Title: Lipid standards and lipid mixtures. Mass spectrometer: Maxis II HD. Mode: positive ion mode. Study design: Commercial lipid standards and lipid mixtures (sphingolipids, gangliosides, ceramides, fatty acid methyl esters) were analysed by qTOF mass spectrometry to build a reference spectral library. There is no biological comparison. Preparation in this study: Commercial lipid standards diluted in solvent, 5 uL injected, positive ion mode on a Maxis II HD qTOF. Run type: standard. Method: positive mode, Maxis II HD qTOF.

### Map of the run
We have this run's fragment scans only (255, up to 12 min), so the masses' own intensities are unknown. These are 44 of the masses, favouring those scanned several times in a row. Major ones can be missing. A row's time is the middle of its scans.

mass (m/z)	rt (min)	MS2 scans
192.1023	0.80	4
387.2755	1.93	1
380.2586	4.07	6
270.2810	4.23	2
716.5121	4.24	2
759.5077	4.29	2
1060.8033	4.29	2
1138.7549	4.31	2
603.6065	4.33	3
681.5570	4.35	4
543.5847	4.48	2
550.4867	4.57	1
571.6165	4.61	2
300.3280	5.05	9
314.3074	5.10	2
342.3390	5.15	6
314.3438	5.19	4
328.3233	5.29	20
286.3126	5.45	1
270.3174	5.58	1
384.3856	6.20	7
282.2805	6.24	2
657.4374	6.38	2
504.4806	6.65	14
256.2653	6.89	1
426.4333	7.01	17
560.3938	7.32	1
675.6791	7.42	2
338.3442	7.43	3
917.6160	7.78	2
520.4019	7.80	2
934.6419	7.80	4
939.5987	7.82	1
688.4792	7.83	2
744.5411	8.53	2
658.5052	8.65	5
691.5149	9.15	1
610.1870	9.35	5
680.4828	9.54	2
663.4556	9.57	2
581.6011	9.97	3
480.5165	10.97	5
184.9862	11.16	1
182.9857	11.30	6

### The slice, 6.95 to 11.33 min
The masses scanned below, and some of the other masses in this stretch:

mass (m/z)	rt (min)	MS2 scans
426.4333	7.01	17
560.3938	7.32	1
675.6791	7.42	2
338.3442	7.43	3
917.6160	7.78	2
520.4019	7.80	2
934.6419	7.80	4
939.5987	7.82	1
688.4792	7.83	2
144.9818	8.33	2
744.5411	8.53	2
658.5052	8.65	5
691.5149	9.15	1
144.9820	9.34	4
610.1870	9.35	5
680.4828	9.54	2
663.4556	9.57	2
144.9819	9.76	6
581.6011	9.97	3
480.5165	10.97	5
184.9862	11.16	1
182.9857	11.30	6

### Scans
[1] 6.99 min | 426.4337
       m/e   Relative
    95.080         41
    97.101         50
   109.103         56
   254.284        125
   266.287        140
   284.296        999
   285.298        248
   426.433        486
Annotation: Best ion formula, uncertain: C27H56NO2+. Estimated probability 0.83.
Fragment ions: m/z 97.101 C7H13+; m/z 254.284 C17H36N+; m/z 266.287 C18H36N+; m/z 284.296 C18H38NO+; m/z 426.433 C27H56NO2+ precursor

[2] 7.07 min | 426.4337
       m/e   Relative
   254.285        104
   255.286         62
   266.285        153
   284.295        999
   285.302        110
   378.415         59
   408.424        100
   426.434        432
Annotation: Best ion formula, uncertain: C27H56NO2+. Estimated probability 0.83.
Fragment ions: m/z 254.285 C17H36N+; m/z 266.285 C18H36N+; m/z 284.295 C18H38NO+; m/z 408.424 C27H54NO+ (H2O lost); m/z 426.434 C27H56NO2+ precursor

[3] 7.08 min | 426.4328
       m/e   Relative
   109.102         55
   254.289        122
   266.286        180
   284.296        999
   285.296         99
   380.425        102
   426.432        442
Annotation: Best ion formula, uncertain: C27H56NO2+. Estimated probability 0.83.
Fragment ions: m/z 109.102 C8H13+; m/z 266.286 C18H36N+; m/z 284.296 C18H38NO+; m/z 380.425 C26H54N+ (CH2O2 lost); m/z 426.432 C27H56NO2+ precursor

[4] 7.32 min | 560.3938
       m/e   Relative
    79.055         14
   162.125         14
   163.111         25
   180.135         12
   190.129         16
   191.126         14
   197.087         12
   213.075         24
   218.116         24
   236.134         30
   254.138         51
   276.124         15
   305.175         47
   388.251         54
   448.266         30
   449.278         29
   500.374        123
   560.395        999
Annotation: Best ion formula, uncertain: C31H55NNaO6+. Estimated probability 0.66.
Fragment ions: m/z 79.055 C6H7+; m/z 162.125 C9H17NNa+; m/z 180.135 C9H19NNaO+; m/z 218.116 C11H17NNaO2+; m/z 276.124 C15H18NO4+; m/z 448.266 C23H39NNaO6+; m/z 560.395 C31H55NNaO6+ precursor

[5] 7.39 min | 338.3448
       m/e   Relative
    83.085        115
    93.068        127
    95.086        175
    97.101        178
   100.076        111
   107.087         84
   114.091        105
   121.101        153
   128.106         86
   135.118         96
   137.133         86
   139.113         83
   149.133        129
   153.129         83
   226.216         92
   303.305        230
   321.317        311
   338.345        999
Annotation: Composition C22H44NO+; not identified further. Estimated probability 0.97.
Fragment ions: m/z 83.085 C6H11+; m/z 95.086 C7H11+; m/z 97.101 C7H13+; m/z 100.076 C5H10NO+; m/z 107.087 C8H11+; m/z 114.091 C6H12NO+; m/z 121.101 C9H13+; m/z 128.106 C7H14NO+; m/z 135.118 C10H15+; m/z 137.133 C10H17+; m/z 139.113 C9H15O+; m/z 149.133 C11H17+; m/z 153.129 C10H17O+; m/z 226.216 C14H28NO+; m/z 303.305 C22H39+ (H2O + NH3 lost); m/z 321.317 C22H41O+ (NH3 lost); m/z 338.345 C22H44NO+ precursor

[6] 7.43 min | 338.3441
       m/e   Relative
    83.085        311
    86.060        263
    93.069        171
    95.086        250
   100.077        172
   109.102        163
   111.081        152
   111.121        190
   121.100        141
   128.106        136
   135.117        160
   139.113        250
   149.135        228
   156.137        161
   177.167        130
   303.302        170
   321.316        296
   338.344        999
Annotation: Tentatively the lipid FA 22:1 amide (C22H43NO, [M+H]+). Estimated probability 0.54.
Fragment ions: m/z 83.085 C6H11+; m/z 86.060 C4H8NO+; m/z 93.069 C7H9+; m/z 95.086 C7H11+; m/z 100.077 C5H10NO+; m/z 109.102 C8H13+; m/z 111.081 C7H11O+; m/z 121.100 C9H13+; m/z 128.106 C7H14NO+; m/z 135.117 C10H15+; m/z 139.113 C9H15O+; m/z 303.302 C22H39+ (H2O + NH3 lost); m/z 321.316 C22H41O+ (NH3 lost); m/z 338.344 C22H44NO+ precursor

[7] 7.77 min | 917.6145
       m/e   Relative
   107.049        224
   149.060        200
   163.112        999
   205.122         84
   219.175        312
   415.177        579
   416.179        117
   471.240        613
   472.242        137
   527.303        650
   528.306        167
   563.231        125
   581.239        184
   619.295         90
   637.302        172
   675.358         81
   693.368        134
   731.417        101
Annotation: [M+H]+ of C56H84O10, probably CC(C)(C)c1cc(CCC(=O)OCC(CO)(COC(=O)CCc2cc(C(C)(C)C)c(O)c(C(C)(C)C)c2)COC(=O)CCc2cc(C(C)(C)C)c(O)c(C(C)(C)C)c2)cc(C(C)(C)C)c1O. Estimated probability 0.73.
Fragment ions: m/z 107.049 C7H7O+ hydroxybenzyl; m/z 149.060 C9H9O2+; m/z 163.112 C11H15O+; m/z 205.122 C13H17O2+; m/z 219.175 C15H23O+; m/z 415.177 C23H27O7+; m/z 471.240 C27H35O7+; m/z 527.303 C31H43O7+; m/z 563.231 C32H35O9+; m/z 581.239 C32H37O10+; m/z 619.295 C36H43O9+; m/z 637.302 C36H45O10+; m/z 675.358 C40H51O9+; m/z 693.368 C40H53O10+; m/z 731.417 C44H59O9+
Chance of each structure for C56H84O10 [M+H]+: CC(C)(C)c1cc(CCC(=O)OCC(CO)(COC(=O)CCc2cc(C(C)(C)C)c(O)c(C(C)(C)C)c2)COC(=O)CCc2cc(C(C)(C)C)c(O)c(C(C)(C)C)c2)cc(C(C)(C)C)c1O (73%); not listed (27%)

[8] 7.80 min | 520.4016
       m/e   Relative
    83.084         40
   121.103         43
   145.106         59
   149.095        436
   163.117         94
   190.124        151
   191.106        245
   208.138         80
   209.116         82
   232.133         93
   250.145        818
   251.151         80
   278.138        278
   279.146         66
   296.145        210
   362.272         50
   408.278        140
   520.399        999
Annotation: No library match. Formula candidates: C31H54NO5+ 0.54. If C31H54NO5+: assigned product ions: 408.278 C23H38NO5+, 362.272 C22H36NO3+, 278.138 C15H20NO4+, 250.145 C14H20NO3+, 232.133 C14H18NO2+, 209.116 C12H17O3+, 191.106 C12H15O2+, 190.124 C12H16NO+, 149.095 C10H13O+, 121.103 C9H13+.

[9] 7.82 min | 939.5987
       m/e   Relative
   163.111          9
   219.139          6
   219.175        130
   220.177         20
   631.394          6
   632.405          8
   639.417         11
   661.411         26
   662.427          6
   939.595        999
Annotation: Appears at about the same time as scan 7, and the two masses fit one molecule, C56H84O10, as [M+H]+ there and [M+Na]+ here. Tentatively CC(C)(C)c1cc(CCC(=O)OCC(CO)(COC(=O)CCc2cc(C(C)(C)C)c(O)c(C(C)(C)C)c2)COC(=O)CCc2cc(C(C)(C)C)c(O)c(C(C)(C)C)c2)cc(C(C)(C)C)c1O (C56H84O10, [M+Na]+). Estimated probability 0.67.
Fragment ions: m/z 219.139 C14H19O2+; m/z 219.175 C15H23O+; m/z 631.394 C38H56NaO6+; m/z 939.595 C56H84NaO10+ precursor
Chance of each structure for C56H84O10 [M+Na]+: CC(C)(C)c1cc(CCC(=O)OCC(CO)(COC(=O)CCc2cc(C(C)(C)C)c(O)c(C(C)(C)C)c2)COC(=O)CCc2cc(C(C)(C)C)c(O)c(C(C)(C)C)c2)cc(C(C)(C)C)c1O (67%); not listed (33%)

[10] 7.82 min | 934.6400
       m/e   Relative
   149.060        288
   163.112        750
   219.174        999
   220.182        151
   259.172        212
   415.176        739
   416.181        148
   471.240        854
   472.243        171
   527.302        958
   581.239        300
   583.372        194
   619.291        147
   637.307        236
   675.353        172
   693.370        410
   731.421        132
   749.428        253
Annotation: Appears at about the same time as scan 7, and the two masses fit one molecule, C56H84O10, as [M+H]+ there and [M+NH4]+ here. [M+NH4]+ of C56H84O10, probably CC(C)(C)c1cc(CCC(=O)OCC(CO)(COC(=O)CCc2cc(C(C)(C)C)c(O)c(C(C)(C)C)c2)COC(=O)CCc2cc(C(C)(C)C)c(O)c(C(C)(C)C)c2)cc(C(C)(C)C)c1O. Estimated probability 0.74.
Fragment ions: m/z 149.060 C9H9O2+; m/z 163.112 C11H15O+; m/z 219.174 C15H23O+; m/z 415.176 C23H27O7+; m/z 471.240 C27H35O7+; m/z 527.302 C31H43O7+; m/z 581.239 C32H37O10+; m/z 637.307 C36H45O10+; m/z 693.370 C40H53O10+; m/z 749.428 C44H61O10+
Chance of each structure for C56H84O10 [M+NH4]+: CC(C)(C)c1cc(CCC(=O)OCC(CO)(COC(=O)CCc2cc(C(C)(C)C)c(O)c(C(C)(C)C)c2)COC(=O)CCc2cc(C(C)(C)C)c(O)c(C(C)(C)C)c2)cc(C(C)(C)C)c1O (74%); not listed (26%)

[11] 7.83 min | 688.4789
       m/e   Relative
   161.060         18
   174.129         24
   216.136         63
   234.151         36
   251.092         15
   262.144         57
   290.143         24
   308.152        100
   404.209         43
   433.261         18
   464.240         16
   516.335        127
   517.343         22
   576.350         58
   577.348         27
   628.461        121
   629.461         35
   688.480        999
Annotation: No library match. Formula candidates: C40H66NO8+ 0.10. Fragments with one fitting formula: 174.129 C12H16N+.

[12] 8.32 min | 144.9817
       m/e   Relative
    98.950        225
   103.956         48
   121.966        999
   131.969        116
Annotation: Reads as inorganic or metal-containing ion. This scan alone may not settle the call. Estimated probability 0.73.

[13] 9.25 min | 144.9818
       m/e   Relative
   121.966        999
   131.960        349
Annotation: Reads as inorganic or metal-containing ion. Estimated probability 0.80.

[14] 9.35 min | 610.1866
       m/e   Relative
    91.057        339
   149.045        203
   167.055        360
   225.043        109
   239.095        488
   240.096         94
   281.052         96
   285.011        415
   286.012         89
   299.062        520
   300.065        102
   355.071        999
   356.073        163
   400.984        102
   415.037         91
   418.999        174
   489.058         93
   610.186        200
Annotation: Reads as siloxane background ion. Estimated probability 0.95.

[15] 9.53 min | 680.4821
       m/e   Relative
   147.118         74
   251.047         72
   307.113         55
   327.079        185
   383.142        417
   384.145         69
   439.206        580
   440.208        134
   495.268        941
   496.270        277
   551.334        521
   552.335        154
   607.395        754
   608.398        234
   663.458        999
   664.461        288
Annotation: [M+NH4]+ of C42H63O4P, probably Tris(2,4-di-tert-butylphenyl)phosphate, CC(C)(C)c1ccc(OP(=O)(Oc2ccc(C(C)(C)C)cc2C(C)(C)C)Oc2ccc(C(C)(C)C)cc2C(C)(C)C)c(C(C)(C)C)c1. Estimated probability 0.85.
Fragment ions: m/z 147.118 C11H15+; m/z 251.047 C12H12O4P+; m/z 307.113 C23H15O+; m/z 383.142 C22H24O4P+; m/z 439.206 C26H32O4P+; m/z 495.268 C30H40O4P+; m/z 551.334 C34H48O4P+; m/z 607.395 C38H56O4P+ (C4H11N lost); m/z 663.458 C42H64O4P+ (NH3 lost)
Chance of each structure for C42H63O4P [M+NH4]+: Tris(2,4-di-tert-butylphenyl)phosphate, CC(C)(C)c1ccc(OP(=O)(Oc2ccc(C(C)(C)C)cc2C(C)(C)C)Oc2ccc(C(C)(C)C)cc2C(C)(C)C)c(C(C)(C)C)c1 (85%); not listed (15%)

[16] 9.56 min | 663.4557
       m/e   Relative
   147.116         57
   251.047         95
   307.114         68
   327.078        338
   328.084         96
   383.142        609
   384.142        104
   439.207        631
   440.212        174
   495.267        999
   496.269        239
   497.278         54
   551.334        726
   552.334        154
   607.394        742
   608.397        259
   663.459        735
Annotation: Elutes with scan 15, and together they fit one molecule, C42H63O4P, as [M+NH4]+ there and [M+H]+ here. C42H63O4P, seen as [M+H]+. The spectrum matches Tris(2,4-di-tert-butylphenyl)phosphate, O(c1ccc(C(C)(C)C)cc1C(C)(C)C)P(=O)(Oc1ccc(C(C)(C)C)cc1C(C)(C)C)Oc1ccc(C(C)(C)C)cc1C(C)(C)C (MSI level 2). Stereochemistry is not determined.
Fragment ions: m/z 383.142 C22H24O4P+; m/z 439.207 C26H32O4P+; m/z 495.267 C30H40O4P+; m/z 497.278 C30H42O4P+; m/z 551.334 C34H48O4P+; m/z 607.394 C38H56O4P+ (C4H8 lost); m/z 663.459 C42H64O4P+ precursor

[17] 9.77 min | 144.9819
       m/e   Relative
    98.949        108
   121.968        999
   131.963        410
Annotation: Best ion formula, uncertain: C2H7ClO3P+. Much of the strong signal is not assigned to this ion.

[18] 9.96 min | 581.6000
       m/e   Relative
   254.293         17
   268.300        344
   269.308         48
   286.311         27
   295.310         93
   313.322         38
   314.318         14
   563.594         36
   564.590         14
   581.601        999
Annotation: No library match. Formula candidates: C37H77N2O2+ 0.24.

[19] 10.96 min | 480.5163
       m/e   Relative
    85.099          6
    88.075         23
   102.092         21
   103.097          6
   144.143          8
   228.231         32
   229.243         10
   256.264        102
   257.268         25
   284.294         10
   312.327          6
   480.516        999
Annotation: Likely formula C32H65NO ([M+H]+, ion C32H66NO+). Estimated probability 0.97. Likely class: Fatty Acyls.
Fragment ions: m/z 88.075 C4H10NO+; m/z 102.092 C5H12NO+; m/z 228.231 C14H30NO+; m/z 256.264 C16H34NO+; m/z 284.294 C18H38NO+; m/z 312.327 C20H42NO+; m/z 480.516 C32H66NO+ precursor

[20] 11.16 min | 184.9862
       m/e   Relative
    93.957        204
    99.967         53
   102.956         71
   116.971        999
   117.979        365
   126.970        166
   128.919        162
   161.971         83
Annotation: Reads as inorganic or metal-containing ion. Estimated probability 0.80.

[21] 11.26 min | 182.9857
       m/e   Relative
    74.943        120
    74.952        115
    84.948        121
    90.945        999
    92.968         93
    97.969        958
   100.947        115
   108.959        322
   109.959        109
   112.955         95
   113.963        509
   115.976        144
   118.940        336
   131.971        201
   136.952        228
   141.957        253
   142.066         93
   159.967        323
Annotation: Reads as inorganic or metal-containing ion. Estimated probability 0.80.

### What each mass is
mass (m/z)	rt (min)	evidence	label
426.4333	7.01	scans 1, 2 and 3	tentatively C27H56NO2+
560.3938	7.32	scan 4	tentatively C31H55NNaO6+
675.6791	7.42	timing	probably [2M+H]+ of the molecule that gives 338.3442 (tentatively FA 22:1 amide), usually a lab contaminant
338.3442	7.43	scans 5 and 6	tentatively FA 22:1 amide, C22H43NO [M+H]+, usually a lab contaminant
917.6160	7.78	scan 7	likely CC(C)(C)c1cc(CCC(=O)OCC(CO)(COC(=O)CCc2cc(C(C)(C)C)c(O)c(C(C)(C)C)c2)COC(=O)CCc2cc(C(C)(C)C)c(O)c(C(C)(C)C)c2)cc(C(C)(C)C)c1O, C56H84O10 [M+H]+, usually a lab contaminant
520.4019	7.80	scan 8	unknown
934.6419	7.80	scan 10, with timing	probably [M+NH4]+ of the molecule that gives 917.6160 (C56H84O10), usually a lab contaminant
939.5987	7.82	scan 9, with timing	probably [M+Na]+ of the molecule that gives 917.6160 (C56H84O10), usually a lab contaminant
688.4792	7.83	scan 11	unknown
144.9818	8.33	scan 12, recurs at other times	probably an inorganic or metal-containing ion (perhaps background, or a peak's tail)
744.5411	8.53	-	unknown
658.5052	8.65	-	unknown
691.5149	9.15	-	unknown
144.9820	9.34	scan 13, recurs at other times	probably an inorganic or metal-containing ion (perhaps background, or a peak's tail)
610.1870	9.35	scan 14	probably a siloxane background ion
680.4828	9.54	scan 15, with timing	probably [M+NH4]+ of the molecule that gives 663.4556 (putatively Tris(2,4-di-tert-butylphenyl)phosphate), usually a lab contaminant
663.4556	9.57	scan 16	putatively Tris(2,4-di-tert-butylphenyl)phosphate, C42H63O4P [M+H]+, usually a lab contaminant
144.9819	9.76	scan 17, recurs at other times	tentatively C2H7ClO3P+ (the spectrum may be mixed) (perhaps background, or a peak's tail)
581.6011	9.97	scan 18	unknown
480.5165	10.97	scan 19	probably C32H65NO [M+H]+
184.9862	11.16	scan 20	probably an inorganic or metal-containing ion
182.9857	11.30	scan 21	probably an inorganic or metal-containing ion

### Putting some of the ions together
- At 7.43 min, 2 masses probably come from one molecule, tentatively FA 22:1 amide (C22H43NO), usually a lab contaminant: 338.3442 [M+H]+ and 675.6791 [2M+H]+.
- At 7.78 min, 3 masses probably come from one molecule, likely CC(C)(C)c1cc(CCC(=O)OCC(CO)(COC(=O)CCc2cc(C(C)(C)C)c(O)c(C(C)(C)C)c2)COC(=O)CCc2cc(C(C)(C)C)c(O)c(C(C)(C)C)c2)cc(C(C)(C)C)c1O (C56H84O10), usually a lab contaminant: 917.6160 [M+H]+, 939.5987 [M+Na]+ and 934.6419 [M+NH4]+.
- At 9.57 min, 2 masses probably come from one molecule, putatively Tris(2,4-di-tert-butylphenyl)phosphate (C42H63O4P), usually a lab contaminant: 663.4556 [M+H]+ and 680.4828 [M+NH4]+.